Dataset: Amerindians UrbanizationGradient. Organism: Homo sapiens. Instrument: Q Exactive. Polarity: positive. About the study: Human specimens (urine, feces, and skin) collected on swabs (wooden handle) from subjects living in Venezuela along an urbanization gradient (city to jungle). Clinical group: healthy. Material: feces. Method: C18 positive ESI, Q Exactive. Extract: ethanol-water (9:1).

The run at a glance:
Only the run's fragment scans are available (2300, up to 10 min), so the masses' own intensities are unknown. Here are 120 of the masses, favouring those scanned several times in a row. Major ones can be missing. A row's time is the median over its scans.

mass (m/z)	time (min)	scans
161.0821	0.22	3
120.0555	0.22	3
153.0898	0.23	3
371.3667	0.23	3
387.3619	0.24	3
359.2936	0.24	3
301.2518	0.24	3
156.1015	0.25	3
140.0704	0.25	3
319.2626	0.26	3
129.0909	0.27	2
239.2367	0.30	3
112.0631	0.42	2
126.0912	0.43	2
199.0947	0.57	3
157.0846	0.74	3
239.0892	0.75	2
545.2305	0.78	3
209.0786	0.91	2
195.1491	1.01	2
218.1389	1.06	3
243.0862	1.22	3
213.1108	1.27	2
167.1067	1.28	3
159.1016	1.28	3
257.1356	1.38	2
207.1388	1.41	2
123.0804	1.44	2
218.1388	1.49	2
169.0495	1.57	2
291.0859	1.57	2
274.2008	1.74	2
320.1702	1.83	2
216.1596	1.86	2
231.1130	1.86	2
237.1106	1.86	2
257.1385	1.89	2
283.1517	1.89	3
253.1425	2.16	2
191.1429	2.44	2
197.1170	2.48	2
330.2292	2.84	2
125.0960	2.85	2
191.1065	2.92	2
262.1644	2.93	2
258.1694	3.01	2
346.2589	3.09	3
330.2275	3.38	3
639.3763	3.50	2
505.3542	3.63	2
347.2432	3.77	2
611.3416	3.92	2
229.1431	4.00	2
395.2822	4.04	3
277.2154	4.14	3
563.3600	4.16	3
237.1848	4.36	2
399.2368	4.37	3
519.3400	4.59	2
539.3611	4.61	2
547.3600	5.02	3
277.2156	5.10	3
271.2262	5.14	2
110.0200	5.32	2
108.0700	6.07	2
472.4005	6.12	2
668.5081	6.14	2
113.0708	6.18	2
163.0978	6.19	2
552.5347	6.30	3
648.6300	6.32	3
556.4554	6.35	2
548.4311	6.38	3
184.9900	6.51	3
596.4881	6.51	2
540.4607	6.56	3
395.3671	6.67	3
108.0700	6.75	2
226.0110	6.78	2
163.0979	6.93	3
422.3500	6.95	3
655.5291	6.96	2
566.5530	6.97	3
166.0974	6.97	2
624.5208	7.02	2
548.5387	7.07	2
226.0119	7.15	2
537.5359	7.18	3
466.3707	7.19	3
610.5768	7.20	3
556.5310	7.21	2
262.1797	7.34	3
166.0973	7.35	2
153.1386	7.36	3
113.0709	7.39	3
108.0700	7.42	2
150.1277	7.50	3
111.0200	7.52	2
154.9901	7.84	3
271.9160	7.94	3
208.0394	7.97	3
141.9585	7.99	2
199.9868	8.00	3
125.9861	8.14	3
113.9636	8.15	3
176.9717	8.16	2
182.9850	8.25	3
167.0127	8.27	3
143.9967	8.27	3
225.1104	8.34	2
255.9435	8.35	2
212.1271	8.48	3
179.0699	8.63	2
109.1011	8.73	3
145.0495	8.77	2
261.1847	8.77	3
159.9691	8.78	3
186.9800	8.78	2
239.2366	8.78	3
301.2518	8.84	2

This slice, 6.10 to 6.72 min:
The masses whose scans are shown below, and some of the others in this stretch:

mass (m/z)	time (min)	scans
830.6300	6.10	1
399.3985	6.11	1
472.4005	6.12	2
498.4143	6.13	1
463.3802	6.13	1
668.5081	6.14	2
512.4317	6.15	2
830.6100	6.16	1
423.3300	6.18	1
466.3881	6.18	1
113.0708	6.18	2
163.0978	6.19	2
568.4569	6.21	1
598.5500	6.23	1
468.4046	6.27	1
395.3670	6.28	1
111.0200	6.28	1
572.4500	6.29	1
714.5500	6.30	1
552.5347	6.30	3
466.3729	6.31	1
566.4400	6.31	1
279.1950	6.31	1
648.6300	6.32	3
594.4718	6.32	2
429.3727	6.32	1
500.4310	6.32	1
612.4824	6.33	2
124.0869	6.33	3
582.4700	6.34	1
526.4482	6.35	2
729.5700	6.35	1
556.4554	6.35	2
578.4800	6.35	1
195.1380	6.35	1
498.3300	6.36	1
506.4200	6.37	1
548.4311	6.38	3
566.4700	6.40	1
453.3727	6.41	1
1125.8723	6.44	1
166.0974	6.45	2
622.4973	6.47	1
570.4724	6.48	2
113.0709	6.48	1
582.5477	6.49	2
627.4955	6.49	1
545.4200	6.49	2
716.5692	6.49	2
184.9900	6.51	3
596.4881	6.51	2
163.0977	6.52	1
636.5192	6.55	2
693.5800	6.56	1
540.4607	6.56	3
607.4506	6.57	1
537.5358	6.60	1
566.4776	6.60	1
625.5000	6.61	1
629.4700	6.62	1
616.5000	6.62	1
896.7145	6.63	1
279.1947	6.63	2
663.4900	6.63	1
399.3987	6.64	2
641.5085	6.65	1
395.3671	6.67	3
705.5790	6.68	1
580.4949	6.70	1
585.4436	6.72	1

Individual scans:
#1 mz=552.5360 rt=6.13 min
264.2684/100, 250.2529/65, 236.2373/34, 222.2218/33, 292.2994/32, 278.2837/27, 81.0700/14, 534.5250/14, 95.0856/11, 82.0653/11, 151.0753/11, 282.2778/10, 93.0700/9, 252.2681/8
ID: Level 3: Cer 35:1;O2 | C35H69NO3 | [M+H]+.
Peaks:
  534.5250: C35H68NO2+ (H2O lost)
  292.2994: C20H38N+
  282.2778: C18H36NO+
  278.2837: C19H36N+
  264.2684: C18H34N+
  252.2681: C17H34N+
  250.2529: C17H32N+
  236.2373: C16H30N+
  222.2218: C15H28N+
  151.0753: C9H11O2+
  95.0856: C7H11+
  93.0700: C7H9+
  82.0653: C5H8N+
  81.0700: C6H9+

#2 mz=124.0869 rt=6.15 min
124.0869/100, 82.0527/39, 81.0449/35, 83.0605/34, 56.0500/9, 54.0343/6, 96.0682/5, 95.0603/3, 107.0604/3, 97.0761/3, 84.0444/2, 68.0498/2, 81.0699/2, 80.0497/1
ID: Composition C6H10N3+; not identified further. Estimated probability 1.00.
Peaks:
  124.0869: C6H10N3+ (precursor)
  107.0604: C6H7N2+ (NH3 lost)
  97.0761: C5H9N2+ (HCN lost)
  95.0603: C5H7N2+ (CH3N lost)
  83.0605: C4H7N2+ (C2H3N lost)
  81.0449: C4H5N2+ (C2H5N lost)
  68.0498: C4H6N+ (C2H4N2 lost)
  56.0500: C3H6N+ (C3H4N2 lost)
  54.0343: C3H4N+ (C3H6N2 lost)

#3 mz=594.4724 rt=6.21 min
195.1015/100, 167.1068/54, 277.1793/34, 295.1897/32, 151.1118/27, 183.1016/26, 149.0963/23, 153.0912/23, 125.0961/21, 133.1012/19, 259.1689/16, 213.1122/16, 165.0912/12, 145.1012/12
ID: C35H64NO6+; most likely C35H60O6 as [M+NH4]+. No structure assigned. Estimated probability 0.94.
Peaks:
  295.1897: C17H27O4+
  277.1793: C17H25O3+
  259.1689: C17H23O2+
  213.1122: C11H17O4+
  195.1015: C11H15O3+
  183.1016: C10H15O3+
  167.1068: C10H15O2+
  165.0912: C10H13O2+
  153.0912: C9H13O2+
  151.1118: C10H15O+
  149.0963: C10H13O+
  145.1012: C11H13+

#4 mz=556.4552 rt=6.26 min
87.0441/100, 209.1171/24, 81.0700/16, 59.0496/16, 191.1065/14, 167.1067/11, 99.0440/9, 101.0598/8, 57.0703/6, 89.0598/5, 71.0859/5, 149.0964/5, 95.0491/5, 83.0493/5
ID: C32H62NO6+; most likely C32H58O6 as [M+NH4]+. No structure assigned. Estimated probability 0.84.
Peaks:
  209.1171: C12H17O3+
  191.1065: C12H15O2+
  167.1067: C10H15O2+
  149.0964: C10H13O+
  101.0598: C5H9O2+
  99.0440: C5H7O2+
  95.0491: C6H7O+
  87.0441: C4H7O2+
  83.0493: C5H7O+
  81.0700: C6H9+
  71.0859: C5H11+
  59.0496: C3H7O+
  57.0703: C4H9+

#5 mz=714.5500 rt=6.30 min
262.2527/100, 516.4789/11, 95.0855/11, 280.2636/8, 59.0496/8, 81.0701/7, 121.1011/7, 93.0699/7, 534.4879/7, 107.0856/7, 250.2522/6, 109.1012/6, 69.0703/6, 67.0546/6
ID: A weak lead: HexCer 34:2;O3, C40H75NO9, [M+H]+. Estimated probability 0.61.
Peaks:
  534.4879: C34H64NO3+
  516.4789: C34H62NO2+
  280.2636: C18H34NO+
  262.2527: C18H32N+
  250.2522: C17H32N+
  109.1012: C8H13+
  107.0856: C8H11+
  95.0855: C7H11+
  93.0699: C7H9+
  81.0701: C6H9+
  69.0703: C5H9+
  67.0546: C5H7+
  59.0496: C3H7O+

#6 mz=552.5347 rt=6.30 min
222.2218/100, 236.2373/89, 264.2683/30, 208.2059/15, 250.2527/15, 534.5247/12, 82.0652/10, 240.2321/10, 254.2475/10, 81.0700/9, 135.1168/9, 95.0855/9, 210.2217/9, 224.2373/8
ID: Lipid: Cer 35:1;O2 (C35H69NO3, [M+H]+).
Peaks:
  534.5247: C35H68NO2+ (H2O lost)
  264.2683: C18H34N+
  254.2475: C16H32NO+
  250.2527: C17H32N+
  240.2321: C15H30NO+
  236.2373: C16H30N+
  224.2373: C15H30N+
  222.2218: C15H28N+
  210.2217: C14H28N+
  208.2059: C14H26N+
  135.1168: C10H15+
  95.0855: C7H11+
  82.0652: C5H8N+
  81.0700: C6H9+

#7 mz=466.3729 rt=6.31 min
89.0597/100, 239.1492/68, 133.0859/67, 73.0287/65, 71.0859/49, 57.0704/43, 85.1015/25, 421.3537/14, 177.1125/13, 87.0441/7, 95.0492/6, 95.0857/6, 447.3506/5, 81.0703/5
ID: C24H52NO7+; most likely C24H48O7 as [M+NH4]+. No structure assigned. Estimated probability 0.78. Likely class: Carboxylic acids and derivatives. A better scan would help confirm this.
Peaks:
  421.3537: C23H49O6+ (CH3NO lost)
  239.1492: C10H23O6+
  95.0857: C7H11+
  95.0492: C6H7O+
  87.0441: C4H7O2+
  85.1015: C6H13+
  81.0703: C6H9+
  73.0287: C3H5O2+
  71.0859: C5H11+
  57.0704: C4H9+
Structure candidates for C24H48O7 [M+NH4]+, most likely first:
  CCCCCCCCCCCCCC(=O)OCCOCCOCCOCCOCCO, p=0.05
  CCCCCCCCCCCCCOCCOCCOCCOCCOCCOC=O (in silico), p=0.05
  CCCCCCCCCCCCOCCOCCOCCOCCOCCOC(C)=O, p=0.03
  something else, p=0.87

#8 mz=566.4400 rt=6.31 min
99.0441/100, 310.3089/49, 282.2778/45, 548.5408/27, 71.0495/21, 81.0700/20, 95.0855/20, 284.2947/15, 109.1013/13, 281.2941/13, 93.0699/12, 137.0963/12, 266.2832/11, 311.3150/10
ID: Ion formula probably C33H60NO6+. This ion alone may not settle the call. Estimated probability 0.61.
Peaks:
  310.3089: C20H40NO+
  284.2947: C18H38NO+
  282.2778: C18H36NO+
  266.2832: C18H36N+
  137.0963: C9H13O+
  109.1013: C8H13+
  99.0441: C5H7O2+
  95.0855: C7H11+
  93.0699: C7H9+
  81.0700: C6H9+
  71.0495: C4H7O+

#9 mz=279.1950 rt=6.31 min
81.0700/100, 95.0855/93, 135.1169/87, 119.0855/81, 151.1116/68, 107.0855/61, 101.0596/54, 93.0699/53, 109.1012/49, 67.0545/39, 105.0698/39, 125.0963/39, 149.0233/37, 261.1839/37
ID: Level 3: related to the [M+H]+ ion of b-Caryophyllene oxide, C=C1CCC2OC2(C)CCC2C1CC2(C)C, with +C2H2O2 (+58.0055 Da). Formula C17H26O3, [M+H]+. The link is tentative.
Peaks:
  261.1839: C17H25O2+ (H2O lost)
  151.1116: C10H15O+
  135.1169: C10H15+
  119.0855: C9H11+
  109.1012: C8H13+
  107.0855: C8H11+
  105.0698: C8H9+
  95.0855: C7H11+
  93.0699: C7H9+
  81.0700: C6H9+
  67.0545: C5H7+

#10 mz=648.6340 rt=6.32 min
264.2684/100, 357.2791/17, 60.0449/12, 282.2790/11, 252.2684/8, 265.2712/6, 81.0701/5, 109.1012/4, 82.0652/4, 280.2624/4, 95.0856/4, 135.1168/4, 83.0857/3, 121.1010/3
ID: [M+H]+ of Cer 42:2;O2, C42H81NO3. Estimated probability 0.94.
Peaks:
  282.2790: C18H36NO+
  280.2624: C18H34NO+
  264.2684: C18H34N+
  252.2684: C17H34N+
  109.1012: C8H13+
  95.0856: C7H11+
  82.0652: C5H8N+
  81.0701: C6H9+
  60.0449: C2H6NO+

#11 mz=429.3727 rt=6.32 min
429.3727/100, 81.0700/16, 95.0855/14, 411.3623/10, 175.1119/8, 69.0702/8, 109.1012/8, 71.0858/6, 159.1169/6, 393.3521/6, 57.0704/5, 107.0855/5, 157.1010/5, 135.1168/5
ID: Tentatively CCC(CCC(C)C1CCC2C3C(=O)C=C4CC(O)CCC4(C)C3CCC12C)C(C)C or a related isomer (C29H48O2, [M+H]+). Estimated probability 0.51.
Peaks:
  429.3727: C29H49O2+ (precursor)
  411.3623: C29H47O+ (H2O lost)
  393.3521: C29H45+ (2 H2O lost)
  175.1119: C12H15O+
  159.1169: C12H15+
  157.1010: C12H13+
  135.1168: C10H15+
  109.1012: C8H13+
  107.0855: C8H11+
  95.0855: C7H11+
  81.0700: C6H9+
  71.0858: C5H11+
  69.0702: C5H9+
  57.0704: C4H9+
Structure candidates for C29H48O2 [M+H]+, most likely first:
  CCC(CCC(C)C1CCC2C3C(=O)C=C4CC(O)CCC4(C)C3CCC12C)C(C)C, p=0.40
  Stigmastane-3,6-dione, CCC(CCC(C)C1CCC2C3CC(=O)C4CC(=O)CCC4(C)C3CCC12C)C(C)C, p=0.08
  CCC(CCC(C)C1CCC2C3C(C=O)=C4CC(O)CCC4(C)C3CCC12C)C(C)C, p=0.04
  CCC(CCC(C)C1CCC2C3C(=O)C(=O)C4CCCCC4(C)C3CCC12C)C(C)C, p=0.03
  something else, p=0.45

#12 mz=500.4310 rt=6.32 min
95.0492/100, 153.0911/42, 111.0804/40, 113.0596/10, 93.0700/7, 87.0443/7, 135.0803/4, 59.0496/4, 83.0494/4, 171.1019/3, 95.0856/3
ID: Formula candidates: C29H58NO5+ 0.89. Under C29H58NO5+: assigned ions: 153.0911 C9H13O2+, 135.0803 C9H11O+, 113.0596 C6H9O2+, 111.0804 C7H11O+, 95.0492 C6H7O+, 93.0700 C7H9+, 87.0443 C4H7O2+.

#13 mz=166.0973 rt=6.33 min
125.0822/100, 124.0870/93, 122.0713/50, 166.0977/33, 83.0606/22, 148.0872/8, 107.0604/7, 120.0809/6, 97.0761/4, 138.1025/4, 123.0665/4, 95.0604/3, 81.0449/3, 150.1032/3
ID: C8H12N3O+; most likely C8H11N3O as [M+H]+. No structure assigned. Estimated probability 0.87.
Peaks:
  166.0977: C8H12N3O+ (precursor)
  148.0872: C8H10N3+ (H2O lost)
  124.0870: C6H10N3+ (C2H2O lost)
  122.0713: C6H8N3+ (C2H4O lost)
  107.0604: C6H7N2+ (C2H5NO lost)
  97.0761: C5H9N2+ (C3H3NO lost)
  83.0606: C4H7N2+ (C4H5NO lost)
Structure candidates for C8H11N3O [M+H]+, most likely first:
  N-[(2-methylpyrimidin-4-yl)methyl]acetamide, CC(=O)NCc1ccnc(C)n1, p=0.05
  CC(=O)Cc1cnc(C)nc1N (in silico), p=0.05
  Cc1ncc(CCC=O)c(N)n1 (in silico), p=0.03
  something else, p=0.87

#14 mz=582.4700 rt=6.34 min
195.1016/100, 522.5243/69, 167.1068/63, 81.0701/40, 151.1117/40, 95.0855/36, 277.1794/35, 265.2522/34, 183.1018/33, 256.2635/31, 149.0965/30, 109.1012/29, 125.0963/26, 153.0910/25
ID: By mass alone: 149.0965 C10H13O+, 109.1012 C8H13+, 95.0855 C7H11+, 81.0701 C6H9+.

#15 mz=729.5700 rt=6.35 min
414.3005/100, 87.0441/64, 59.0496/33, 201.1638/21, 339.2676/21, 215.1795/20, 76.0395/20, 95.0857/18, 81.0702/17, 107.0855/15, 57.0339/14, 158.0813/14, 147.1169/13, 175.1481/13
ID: By mass alone: 147.1169 C11H15+, 107.0855 C8H11+, 95.0857 C7H11+, 87.0441 C4H7O2+, 81.0702 C6H9+, 76.0395 C2H6NO2+, 59.0496 C3H7O+, 57.0339 C3H5O+.

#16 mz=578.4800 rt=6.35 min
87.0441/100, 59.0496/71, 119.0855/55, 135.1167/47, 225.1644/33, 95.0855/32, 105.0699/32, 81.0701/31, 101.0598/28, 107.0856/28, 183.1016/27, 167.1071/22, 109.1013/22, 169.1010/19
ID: Ion formula probably C35H64NO5+. This ion alone may not settle the call. Estimated probability 0.66.
Peaks:
  225.1644: C17H21+
  183.1016: C10H15O3+
  169.1010: C13H13+
  167.1071: C10H15O2+
  135.1167: C10H15+
  119.0855: C9H11+
  109.1013: C8H13+
  107.0856: C8H11+
  105.0699: C8H9+
  101.0598: C5H9O2+
  95.0855: C7H11+
  87.0441: C4H7O2+
  81.0701: C6H9+
  59.0496: C3H7O+

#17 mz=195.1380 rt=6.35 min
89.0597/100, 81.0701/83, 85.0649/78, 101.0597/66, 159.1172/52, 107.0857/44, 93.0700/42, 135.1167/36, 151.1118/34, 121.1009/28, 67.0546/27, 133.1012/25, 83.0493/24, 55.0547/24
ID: Composition C12H19O2+; not identified further. Estimated probability 1.00.
Peaks:
  159.1172: C12H15+ (2 H2O lost)
  151.1118: C10H15O+ (C2H4O lost)
  135.1167: C10H15+ (C2H4O2 lost)
  107.0857: C8H11+ (C4H8O2 lost)
  101.0597: C5H9O2+ (C7H10 lost)
  93.0700: C7H9+
  85.0649: C5H9O+
  83.0493: C5H7O+
  81.0701: C6H9+
  67.0546: C5H7+
  55.0547: C4H7+

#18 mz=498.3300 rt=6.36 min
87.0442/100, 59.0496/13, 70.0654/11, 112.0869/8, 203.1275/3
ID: Ion formula probably C23H48NO10+. A better scan would help confirm this. Estimated probability 0.66.
Peaks:
  87.0442: C4H7O2+
  59.0496: C3H7O+

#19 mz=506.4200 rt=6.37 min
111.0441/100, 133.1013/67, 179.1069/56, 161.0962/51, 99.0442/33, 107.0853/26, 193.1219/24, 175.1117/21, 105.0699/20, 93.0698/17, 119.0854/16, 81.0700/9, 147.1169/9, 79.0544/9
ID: Ion formula probably C31H56NO4+. Estimated probability 0.77.
Peaks:
  193.1219: C12H17O2+
  179.1069: C11H15O2+
  175.1117: C12H15O+
  161.0962: C11H13O+
  147.1169: C11H15+
  119.0854: C9H11+
  111.0441: C6H7O2+
  107.0853: C8H11+
  105.0699: C8H9+
  99.0442: C5H7O2+
  93.0698: C7H9+
  81.0700: C6H9+
  79.0544: C6H7+

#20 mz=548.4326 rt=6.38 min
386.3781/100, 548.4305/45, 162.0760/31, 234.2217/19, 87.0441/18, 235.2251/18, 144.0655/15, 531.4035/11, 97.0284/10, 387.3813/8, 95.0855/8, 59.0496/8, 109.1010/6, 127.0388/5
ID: Ion formula probably C33H58NO5+. Estimated probability 0.78.
Peaks:
  548.4305: C33H58NO5+ (precursor)
  531.4035: C33H55O5+ (NH3 lost)
  386.3781: C27H48N+
  234.2217: C16H28N+
  162.0760: C6H12NO4+
  144.0655: C6H10NO3+
  127.0388: C6H7O3+
  109.1010: C8H13+
  97.0284: C5H5O2+
  95.0855: C7H11+
  87.0441: C4H7O2+
  59.0496: C3H7O+

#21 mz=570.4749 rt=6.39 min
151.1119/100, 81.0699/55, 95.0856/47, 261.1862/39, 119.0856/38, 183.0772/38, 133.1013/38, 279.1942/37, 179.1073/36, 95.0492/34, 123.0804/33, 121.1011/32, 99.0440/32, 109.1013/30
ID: Ion formula probably C33H64NO6+. Estimated probability 0.58.
Peaks:
  279.1942: C17H27O3+
  261.1862: C17H25O2+
  179.1073: C11H15O2+
  151.1119: C10H15O+
  119.0856: C9H11+
  109.1013: C8H13+
  99.0440: C5H7O2+
  95.0856: C7H11+
  95.0492: C6H7O+
  81.0699: C6H9+

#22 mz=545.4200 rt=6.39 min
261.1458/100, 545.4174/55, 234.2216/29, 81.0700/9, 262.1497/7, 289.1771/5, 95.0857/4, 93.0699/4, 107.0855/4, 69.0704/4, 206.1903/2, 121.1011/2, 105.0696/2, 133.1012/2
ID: Ion formula probably C32H58NaO5+. Estimated probability 0.80.
Peaks:
  545.4174: C32H58NaO5+ (precursor)
  289.1771: C16H26NaO3+
  261.1458: C14H22NaO3+
  107.0855: C8H11+
  95.0857: C7H11+
  93.0699: C7H9+
  81.0700: C6H9+

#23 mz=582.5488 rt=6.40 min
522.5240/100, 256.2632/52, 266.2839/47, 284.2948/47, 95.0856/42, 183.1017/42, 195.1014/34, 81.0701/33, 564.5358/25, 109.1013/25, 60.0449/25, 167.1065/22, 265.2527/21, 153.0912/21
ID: Likely the lipid Cer 36:1;O3 (C36H71NO4, [M+H]+). A better scan would help confirm this. Estimated probability 0.70.
Peaks:
  564.5358: C36H70NO3+ (H2O lost)
  522.5240: C34H68NO2+ (C2H4O2 lost)
  284.2948: C18H38NO+
  266.2839: C18H36N+
  265.2527: C18H33O+
  256.2632: C16H34NO+
  195.1014: C11H15O3+
  183.1017: C10H15O3+
  167.1065: C10H15O2+
  153.0912: C9H13O2+
  109.1013: C8H13+
  95.0856: C7H11+
  81.0701: C6H9+
  60.0449: C2H6NO+

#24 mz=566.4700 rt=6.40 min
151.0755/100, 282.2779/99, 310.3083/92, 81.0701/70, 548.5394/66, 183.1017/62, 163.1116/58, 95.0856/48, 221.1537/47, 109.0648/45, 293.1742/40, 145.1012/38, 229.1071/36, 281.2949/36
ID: By mass alone: 145.1012 C11H13+, 95.0856 C7H11+, 81.0701 C6H9+.

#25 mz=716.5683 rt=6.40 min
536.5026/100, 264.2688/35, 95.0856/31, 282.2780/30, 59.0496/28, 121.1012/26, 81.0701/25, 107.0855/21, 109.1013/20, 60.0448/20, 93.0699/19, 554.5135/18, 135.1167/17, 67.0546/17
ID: Composition C40H78NO9+; not identified further. Estimated probability 0.99. Likely class: Sphingolipids.
Peaks:
  554.5135: C34H68NO4+
  536.5026: C34H66NO3+
  282.2780: C18H36NO+
  264.2688: C18H34N+
  135.1167: C10H15+
  109.1013: C8H13+
  107.0855: C8H11+
  95.0856: C7H11+
  93.0699: C7H9+
  81.0701: C6H9+
  67.0546: C5H7+
  60.0448: C2H6NO+
  59.0496: C3H7O+

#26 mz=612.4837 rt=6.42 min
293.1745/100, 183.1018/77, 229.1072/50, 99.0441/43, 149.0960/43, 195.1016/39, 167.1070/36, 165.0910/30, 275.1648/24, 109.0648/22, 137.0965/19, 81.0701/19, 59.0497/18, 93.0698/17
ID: Ion formula probably C35H66NO7+. Estimated probability 0.58.
Peaks:
  293.1745: C17H25O4+
  275.1648: C17H23O3+
  229.1072: C11H17O5+
  195.1016: C11H15O3+
  183.1018: C10H15O3+
  167.1070: C10H15O2+
  165.0910: C10H13O2+
  149.0960: C10H13O+
  137.0965: C9H13O+
  109.0648: C7H9O+
  99.0441: C5H7O2+
  93.0698: C7H9+
  81.0701: C6H9+
  59.0497: C3H7O+

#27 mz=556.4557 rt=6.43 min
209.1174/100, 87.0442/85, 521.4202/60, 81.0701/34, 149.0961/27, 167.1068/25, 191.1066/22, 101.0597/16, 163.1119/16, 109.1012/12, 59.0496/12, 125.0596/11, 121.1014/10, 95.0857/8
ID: C32H62NO6+; most likely C32H58O6 as [M+NH4]+. No structure assigned. Estimated probability 0.84.
Peaks:
  521.4202: C32H57O5+ (H2O + NH3 lost)
  209.1174: C12H17O3+
  191.1066: C12H15O2+
  167.1068: C10H15O2+
  163.1119: C11H15O+
  149.0961: C10H13O+
  125.0596: C7H9O2+
  109.1012: C8H13+
  101.0597: C5H9O2+
  95.0857: C7H11+
  87.0442: C4H7O2+
  81.0701: C6H9+
  59.0496: C3H7O+

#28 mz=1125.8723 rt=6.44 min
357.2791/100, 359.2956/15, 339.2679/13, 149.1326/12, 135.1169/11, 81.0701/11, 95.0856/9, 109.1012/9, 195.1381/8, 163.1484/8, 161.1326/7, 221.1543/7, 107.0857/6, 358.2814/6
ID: By mass alone: 163.1484 C12H19+, 161.1326 C12H17+, 149.1326 C11H17+, 135.1169 C10H15+, 109.1012 C8H13+, 107.0857 C8H11+, 95.0856 C7H11+, 81.0701 C6H9+.

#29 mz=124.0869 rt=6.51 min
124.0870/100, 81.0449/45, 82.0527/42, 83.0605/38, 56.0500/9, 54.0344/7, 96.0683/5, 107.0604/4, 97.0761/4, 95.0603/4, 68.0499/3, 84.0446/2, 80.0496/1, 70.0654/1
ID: Composition C6H10N3+; not identified further. Estimated probability 1.00.
Peaks:
  124.0870: C6H10N3+ (precursor)
  107.0604: C6H7N2+ (NH3 lost)
  97.0761: C5H9N2+ (HCN lost)
  95.0603: C5H7N2+ (CH3N lost)
  83.0605: C4H7N2+ (C2H3N lost)
  81.0449: C4H5N2+ (C2H5N lost)
  68.0499: C4H6N+ (C2H4N2 lost)
  56.0500: C3H6N+ (C3H4N2 lost)
  54.0344: C3H4N+ (C3H6N2 lost)

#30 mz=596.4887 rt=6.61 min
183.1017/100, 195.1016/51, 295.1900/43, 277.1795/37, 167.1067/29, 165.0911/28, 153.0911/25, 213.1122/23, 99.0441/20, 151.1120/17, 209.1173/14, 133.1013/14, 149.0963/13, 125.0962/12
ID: C35H66NO6+; most likely C35H62O6 as [M+NH4]+. No structure assigned. Estimated probability 0.93.
Peaks:
  295.1900: C17H27O4+
  277.1795: C17H25O3+
  213.1122: C11H17O4+
  209.1173: C12H17O3+
  195.1016: C11H15O3+
  183.1017: C10H15O3+
  167.1067: C10H15O2+
  165.0911: C10H13O2+
  153.0911: C9H13O2+
  151.1120: C10H15O+
  149.0963: C10H13O+
  99.0441: C5H7O2+

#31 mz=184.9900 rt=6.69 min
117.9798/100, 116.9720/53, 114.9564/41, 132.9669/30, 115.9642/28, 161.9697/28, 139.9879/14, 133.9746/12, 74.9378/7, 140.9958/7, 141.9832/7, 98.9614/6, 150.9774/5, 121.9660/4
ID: Likely inorganic or metal-containing ion. Estimated probability 0.80.

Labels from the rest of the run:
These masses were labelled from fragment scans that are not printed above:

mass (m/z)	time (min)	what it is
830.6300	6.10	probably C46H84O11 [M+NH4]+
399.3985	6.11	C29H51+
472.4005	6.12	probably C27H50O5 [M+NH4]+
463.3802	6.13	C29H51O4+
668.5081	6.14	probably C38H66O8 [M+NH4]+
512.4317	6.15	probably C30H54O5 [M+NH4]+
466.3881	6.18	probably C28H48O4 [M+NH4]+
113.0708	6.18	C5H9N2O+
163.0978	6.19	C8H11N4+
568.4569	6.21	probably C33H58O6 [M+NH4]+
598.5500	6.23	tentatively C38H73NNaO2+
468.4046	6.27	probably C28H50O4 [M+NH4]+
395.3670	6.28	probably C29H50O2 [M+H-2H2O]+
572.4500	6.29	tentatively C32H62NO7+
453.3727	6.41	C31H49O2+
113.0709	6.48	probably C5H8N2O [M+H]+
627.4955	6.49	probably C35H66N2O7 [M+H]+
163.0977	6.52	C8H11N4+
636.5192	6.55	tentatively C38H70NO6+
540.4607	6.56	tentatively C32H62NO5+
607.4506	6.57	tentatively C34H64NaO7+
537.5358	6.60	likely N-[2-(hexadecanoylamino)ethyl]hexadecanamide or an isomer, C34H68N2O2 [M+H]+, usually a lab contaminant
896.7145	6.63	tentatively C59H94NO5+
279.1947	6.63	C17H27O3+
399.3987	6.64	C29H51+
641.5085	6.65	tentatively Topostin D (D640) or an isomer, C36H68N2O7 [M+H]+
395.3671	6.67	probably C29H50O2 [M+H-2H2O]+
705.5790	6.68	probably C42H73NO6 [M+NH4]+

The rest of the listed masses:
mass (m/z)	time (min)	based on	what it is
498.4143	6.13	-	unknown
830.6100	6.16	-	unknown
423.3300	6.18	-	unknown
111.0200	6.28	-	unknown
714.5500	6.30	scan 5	tentatively HexCer 34:2;O3, C40H75NO9 [M+H]+
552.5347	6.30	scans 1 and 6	Cer 35:1;O2, C35H69NO3 [M+H]+
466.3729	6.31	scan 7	probably C24H48O7 [M+NH4]+
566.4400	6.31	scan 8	tentatively C33H60NO6+
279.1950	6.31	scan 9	probably C17H26O3 [M+H]+
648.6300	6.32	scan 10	Cer 42:2;O2, C42H81NO3 [M+H]+
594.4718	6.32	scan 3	probably C35H60O6 [M+NH4]+
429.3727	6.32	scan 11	tentatively CCC(CCC(C)C1CCC2C3C(=O)C=C4CC(O)CCC4(C)C3CCC12C)C(C)C or an isomer, C29H48O2 [M+H]+
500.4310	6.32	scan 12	unknown
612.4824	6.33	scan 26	tentatively C35H66NO7+
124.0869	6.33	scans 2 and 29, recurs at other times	C6H10N3+ (perhaps background, or a peak's tail)
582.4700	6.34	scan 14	unknown
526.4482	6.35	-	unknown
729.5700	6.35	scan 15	unknown
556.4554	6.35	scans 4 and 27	probably C32H58O6 [M+NH4]+
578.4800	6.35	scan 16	tentatively C35H64NO5+
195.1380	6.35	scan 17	C12H19O2+
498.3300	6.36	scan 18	tentatively C23H48NO10+
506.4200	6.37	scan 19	tentatively C31H56NO4+
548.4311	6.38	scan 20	tentatively C33H58NO5+
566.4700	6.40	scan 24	unknown
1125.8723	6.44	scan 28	unknown
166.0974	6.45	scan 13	probably C8H11N3O [M+H]+
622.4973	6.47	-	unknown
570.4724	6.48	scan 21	tentatively C33H64NO6+
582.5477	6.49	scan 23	likely Cer 36:1;O3, C36H71NO4 [M+H]+
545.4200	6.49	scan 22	tentatively C32H58NaO5+
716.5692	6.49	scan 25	C40H78NO9+
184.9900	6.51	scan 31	probably an inorganic or metal-containing ion
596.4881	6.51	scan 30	probably C35H62O6 [M+NH4]+
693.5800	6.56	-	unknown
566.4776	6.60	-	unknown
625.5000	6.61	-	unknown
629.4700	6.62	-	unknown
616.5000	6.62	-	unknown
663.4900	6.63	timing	probably [M+Na]+ of the molecule that gives 641.5085 (tentatively Topostin D (D640) or an isomer)
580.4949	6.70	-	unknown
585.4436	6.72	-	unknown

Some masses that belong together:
- At 6.65 min, 2 masses probably come from one molecule, tentatively Topostin D (D640) or an isomer (C36H68N2O7): 641.5085 [M+H]+ and 663.4900 [M+Na]+.